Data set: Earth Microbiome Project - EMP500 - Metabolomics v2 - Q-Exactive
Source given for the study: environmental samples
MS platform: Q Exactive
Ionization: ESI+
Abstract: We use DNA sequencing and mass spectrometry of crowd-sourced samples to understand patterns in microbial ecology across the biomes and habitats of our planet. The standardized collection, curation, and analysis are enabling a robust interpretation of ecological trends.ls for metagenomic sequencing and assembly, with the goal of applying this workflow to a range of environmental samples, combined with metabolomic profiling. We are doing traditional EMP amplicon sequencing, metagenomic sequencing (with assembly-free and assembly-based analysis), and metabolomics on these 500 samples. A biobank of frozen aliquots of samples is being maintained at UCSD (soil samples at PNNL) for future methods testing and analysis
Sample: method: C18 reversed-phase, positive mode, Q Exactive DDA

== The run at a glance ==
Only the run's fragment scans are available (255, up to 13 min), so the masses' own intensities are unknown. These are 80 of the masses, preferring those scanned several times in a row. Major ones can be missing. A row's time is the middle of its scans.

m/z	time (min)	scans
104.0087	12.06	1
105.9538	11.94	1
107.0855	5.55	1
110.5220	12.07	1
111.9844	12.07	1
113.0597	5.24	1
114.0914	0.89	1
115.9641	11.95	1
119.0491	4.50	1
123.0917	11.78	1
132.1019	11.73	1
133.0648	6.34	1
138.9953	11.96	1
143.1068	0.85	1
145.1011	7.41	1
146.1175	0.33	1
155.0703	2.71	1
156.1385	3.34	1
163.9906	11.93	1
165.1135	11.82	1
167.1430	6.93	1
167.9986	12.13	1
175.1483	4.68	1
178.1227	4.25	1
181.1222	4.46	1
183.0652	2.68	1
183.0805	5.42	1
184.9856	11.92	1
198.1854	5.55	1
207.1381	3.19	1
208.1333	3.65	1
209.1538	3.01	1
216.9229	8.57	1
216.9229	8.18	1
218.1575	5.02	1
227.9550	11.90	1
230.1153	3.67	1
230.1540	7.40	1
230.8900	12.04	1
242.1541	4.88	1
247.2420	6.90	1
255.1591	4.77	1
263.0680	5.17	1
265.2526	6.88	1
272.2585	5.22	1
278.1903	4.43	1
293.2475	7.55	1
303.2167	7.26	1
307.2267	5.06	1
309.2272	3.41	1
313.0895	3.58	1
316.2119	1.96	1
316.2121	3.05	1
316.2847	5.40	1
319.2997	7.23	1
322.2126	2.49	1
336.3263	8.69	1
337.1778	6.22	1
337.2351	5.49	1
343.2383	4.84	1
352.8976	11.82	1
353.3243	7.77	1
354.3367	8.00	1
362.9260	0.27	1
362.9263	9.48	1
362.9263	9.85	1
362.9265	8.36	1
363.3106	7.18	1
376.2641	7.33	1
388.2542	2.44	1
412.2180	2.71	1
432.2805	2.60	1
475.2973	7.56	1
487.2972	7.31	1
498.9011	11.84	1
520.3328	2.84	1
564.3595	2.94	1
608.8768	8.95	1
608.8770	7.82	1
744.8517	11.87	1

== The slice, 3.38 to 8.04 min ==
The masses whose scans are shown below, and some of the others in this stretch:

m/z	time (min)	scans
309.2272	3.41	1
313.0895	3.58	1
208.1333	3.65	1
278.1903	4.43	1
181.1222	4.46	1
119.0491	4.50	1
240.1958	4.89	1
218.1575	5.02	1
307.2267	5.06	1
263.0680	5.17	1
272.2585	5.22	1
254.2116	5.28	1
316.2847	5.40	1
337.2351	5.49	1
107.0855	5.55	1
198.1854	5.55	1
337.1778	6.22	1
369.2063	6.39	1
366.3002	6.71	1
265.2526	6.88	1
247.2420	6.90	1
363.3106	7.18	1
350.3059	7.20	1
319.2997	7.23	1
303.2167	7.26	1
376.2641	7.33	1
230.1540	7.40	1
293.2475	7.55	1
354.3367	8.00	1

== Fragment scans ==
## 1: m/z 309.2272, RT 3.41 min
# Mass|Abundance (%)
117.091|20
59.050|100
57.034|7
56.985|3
Ion C15H33O6+, likely [M+H]+ of C15H32O6; structure open. Estimated probability 1.00. Class: Organooxygen compounds.
Possible structures for C15H32O6 [M+H]+ (probability): PPG (5), CC(O)COC(C)COC(C)COC(C)COC(C)CO 28% | CC(O)COCC(C)OC(C)COCC(C)OC(C)CO 8% | CC(O)COC(C)COCC(C)OCC(C)OCC(C)O 4% | OCCCOCCCOCCCOCCCOCCCO 3% | none of these 57%
Peak assignments: 57.034 C3H5O+ | 59.050 C3H7O+ | 117.091 C6H13O2+ (C9H20O4 lost)

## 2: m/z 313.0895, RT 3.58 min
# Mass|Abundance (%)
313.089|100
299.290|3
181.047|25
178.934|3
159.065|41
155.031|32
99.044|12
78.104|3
Ion C12H18NaO8+, likely [M+Na]+ of C12H18O8; structure open. Estimated probability 0.99.
Possible structures for C12H18O8 [M+Na]+ (probability): COC(=O)CCC(=O)OCCOC(=O)CCC(=O)OC 17% | 2-(2-acetyloxypropanoyloxy)ethyl 2-acetyloxypropanoate, CC(=O)OC(C)C(=O)OCCOC(=O)C(C)OC(C)=O 11% | 2,3-diacetyloxypropyl 2-acetyloxypropanoate, CC(=O)OCC(COC(=O)C(C)OC(C)=O)OC(C)=O 10% | 2-(3-acetyloxypropanoyloxy)ethyl 3-acetyloxypropanoate, CC(=O)OCCC(=O)OCCOC(=O)CCOC(C)=O 9% | none of these 53%
Peak assignments: 99.044 C5H7O2+ | 155.031 C5H8NaO4+ (C7H10O4 lost) | 159.065 C7H11O4+ (C5H7NaO4 lost) | 181.047 C7H10NaO4+ (C5H8O4 lost) | 313.089 C12H18NaO8+ (precursor)

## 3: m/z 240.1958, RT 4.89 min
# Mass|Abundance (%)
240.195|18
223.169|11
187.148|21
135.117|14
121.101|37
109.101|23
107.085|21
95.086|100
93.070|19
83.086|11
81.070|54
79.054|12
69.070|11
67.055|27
Ion formula C14H26NO2+; adduct and structure open. Estimated probability 0.99.
Peak assignments: 67.055 C5H7+ (C9H19NO2 lost) | 69.070 C5H9+ (C9H17NO2 lost) | 79.054 C6H7+ (C8H19NO2 lost) | 81.070 C6H9+ (C8H17NO2 lost) | 83.086 C6H11+ (C8H15NO2 lost) | 93.070 C7H9+ (C7H17NO2 lost) | 95.086 C7H11+ (C7H15NO2 lost) | 107.085 C8H11+ (C6H15NO2 lost) | 109.101 C8H13+ (C6H13NO2 lost) | 121.101 C9H13+ (C5H13NO2 lost) | 135.117 C10H15+ (C4H11NO2 lost) | 187.148 C14H19+ (2 H2O + NH3 lost) | 223.169 C14H23O2+ (NH3 lost) | 240.195 C14H26NO2+ (precursor)

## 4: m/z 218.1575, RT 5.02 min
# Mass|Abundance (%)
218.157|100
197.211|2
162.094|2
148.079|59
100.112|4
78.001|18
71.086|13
Ion C11H24NOS+, likely [M+H]+ of C11H23NOS; structure open. Estimated probability 0.94.
Peak assignments: 71.086 C5H11+ (C6H13NOS lost) | 78.001 CH4NOS+ (C10H20 lost) | 100.112 C6H14N+ (C5H10OS lost) | 148.079 C6H14NOS+ (C5H10 lost) | 218.157 C11H24NOS+ (precursor)

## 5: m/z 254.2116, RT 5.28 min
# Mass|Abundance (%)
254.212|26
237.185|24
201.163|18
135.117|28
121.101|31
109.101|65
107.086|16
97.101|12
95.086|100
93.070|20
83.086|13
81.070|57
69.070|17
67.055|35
Ion formula C15H28NO2+; adduct and structure open. Estimated probability 1.00.
Peak assignments: 67.055 C5H7+ (C10H21NO2 lost) | 69.070 C5H9+ (C10H19NO2 lost) | 81.070 C6H9+ (C9H19NO2 lost) | 83.086 C6H11+ (C9H17NO2 lost) | 93.070 C7H9+ (C8H19NO2 lost) | 95.086 C7H11+ (C8H17NO2 lost) | 97.101 C7H13+ (C8H15NO2 lost) | 107.086 C8H11+ (C7H17NO2 lost) | 109.101 C8H13+ (C7H15NO2 lost) | 121.101 C9H13+ (C6H15NO2 lost) | 135.117 C10H15+ (C5H13NO2 lost) | 201.163 C15H21+ (2 H2O + NH3 lost) | 237.185 C15H25O2+ (NH3 lost) | 254.212 C15H28NO2+ (precursor)

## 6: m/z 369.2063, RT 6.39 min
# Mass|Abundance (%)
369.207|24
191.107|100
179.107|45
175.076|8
Ion formula C23H29O4+; adduct and structure open. Estimated probability 0.99.
Peak assignments: 175.076 C11H11O2+ (C12H18O2 lost) | 179.107 C11H15O2+ (C12H14O2 lost) | 191.107 C12H15O2+ (C11H14O2 lost) | 369.207 C23H29O4+ (precursor)

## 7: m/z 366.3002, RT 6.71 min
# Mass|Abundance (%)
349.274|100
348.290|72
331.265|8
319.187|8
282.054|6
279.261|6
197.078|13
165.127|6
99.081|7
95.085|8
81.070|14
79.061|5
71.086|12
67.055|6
Ion formula C22H40NO3+; adduct and structure open. Estimated probability 1.00.
Peak assignments: 67.055 C5H7+ | 71.086 C5H11+ | 81.070 C6H9+ | 95.085 C7H11+ | 99.081 C6H11O+ | 165.127 C11H17O+ | 348.290 C22H38NO2+ (H2O lost) | 349.274 C22H37O3+ (NH3 lost)

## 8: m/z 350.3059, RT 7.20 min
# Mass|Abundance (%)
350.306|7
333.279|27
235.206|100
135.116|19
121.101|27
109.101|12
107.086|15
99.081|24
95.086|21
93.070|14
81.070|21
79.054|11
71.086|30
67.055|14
Ion formula C22H40NO2+; adduct and structure open. Estimated probability 1.00.
Peak assignments: 67.055 C5H7+ | 71.086 C5H11+ | 79.054 C6H7+ | 81.070 C6H9+ | 93.070 C7H9+ | 95.086 C7H11+ | 99.081 C6H11O+ | 107.086 C8H11+ | 109.101 C8H13+ | 121.101 C9H13+ | 135.116 C10H15+ | 235.206 C16H27O+ (C6H13NO lost) | 333.279 C22H37O2+ (NH3 lost) | 350.306 C22H40NO2+ (precursor)

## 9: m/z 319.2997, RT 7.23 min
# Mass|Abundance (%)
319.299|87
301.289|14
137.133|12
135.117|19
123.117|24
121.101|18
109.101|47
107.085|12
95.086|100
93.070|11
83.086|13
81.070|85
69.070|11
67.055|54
Ion formula C22H39O+; adduct and structure open. Estimated probability 1.00. Class: Fatty Acyls.
Peak assignments: 67.055 C5H7+ | 69.070 C5H9+ | 81.070 C6H9+ | 83.086 C6H11+ | 93.070 C7H9+ | 95.086 C7H11+ | 107.085 C8H11+ | 109.101 C8H13+ | 121.101 C9H13+ (C13H26O lost) | 123.117 C9H15+ (C13H24O lost) | 135.117 C10H15+ (C12H24O lost) | 137.133 C10H17+ (C12H22O lost) | 301.289 C22H37+ (H2O lost) | 319.299 C22H39O+ (precursor)

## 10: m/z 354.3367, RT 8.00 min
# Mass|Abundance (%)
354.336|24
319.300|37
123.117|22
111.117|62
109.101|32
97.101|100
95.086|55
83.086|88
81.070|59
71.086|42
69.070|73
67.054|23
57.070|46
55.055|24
Level 3: related to FA 22:1 amide, with +O (+15.9949 Da). (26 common, 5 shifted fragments) Ion C22H44NO2+, neutral C22H43NO2. Probably an extra oxygen (hydroxylated or oxidized form); the site is not known. The formula is firmer than the structure.
Peak assignments: 55.055 C4H7+ | 57.070 C4H9+ | 67.054 C5H7+ | 69.070 C5H9+ | 71.086 C5H11+ | 81.070 C6H9+ | 83.086 C6H11+ | 95.086 C7H11+ | 97.101 C7H13+ | 109.101 C8H13+ | 111.117 C8H15+ | 123.117 C9H15+ | 319.300 C22H39O+ (H2O + NH3 lost) | 354.336 C22H44NO2+ (precursor)

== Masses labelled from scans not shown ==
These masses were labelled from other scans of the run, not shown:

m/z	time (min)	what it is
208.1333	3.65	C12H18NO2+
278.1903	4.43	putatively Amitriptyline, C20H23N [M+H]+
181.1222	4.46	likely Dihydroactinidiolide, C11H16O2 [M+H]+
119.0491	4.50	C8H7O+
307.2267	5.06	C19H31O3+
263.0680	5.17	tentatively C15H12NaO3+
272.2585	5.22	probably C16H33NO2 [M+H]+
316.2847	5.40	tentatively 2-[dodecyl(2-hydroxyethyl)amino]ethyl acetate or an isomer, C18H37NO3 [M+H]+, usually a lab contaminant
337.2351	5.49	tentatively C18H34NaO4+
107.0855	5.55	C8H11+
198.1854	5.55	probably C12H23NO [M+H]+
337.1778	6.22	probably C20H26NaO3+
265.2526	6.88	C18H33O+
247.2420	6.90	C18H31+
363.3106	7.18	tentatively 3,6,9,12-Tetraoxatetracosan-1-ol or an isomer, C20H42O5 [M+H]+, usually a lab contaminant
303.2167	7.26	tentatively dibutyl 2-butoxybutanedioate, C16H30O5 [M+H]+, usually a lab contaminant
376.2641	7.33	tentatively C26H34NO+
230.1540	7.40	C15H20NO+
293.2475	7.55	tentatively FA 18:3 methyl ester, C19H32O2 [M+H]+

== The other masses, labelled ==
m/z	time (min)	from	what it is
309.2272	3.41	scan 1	probably C15H32O6 [M+H]+
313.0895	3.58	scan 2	probably C12H18O8 [M+Na]+
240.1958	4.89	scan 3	C14H26NO2+
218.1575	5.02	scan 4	probably C11H23NOS [M+H]+
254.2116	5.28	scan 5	C15H28NO2+
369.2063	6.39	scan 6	C23H29O4+
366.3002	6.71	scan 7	C22H40NO3+
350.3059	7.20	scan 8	C22H40NO2+
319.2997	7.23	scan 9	C22H39O+
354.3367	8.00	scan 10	C22H44NO2+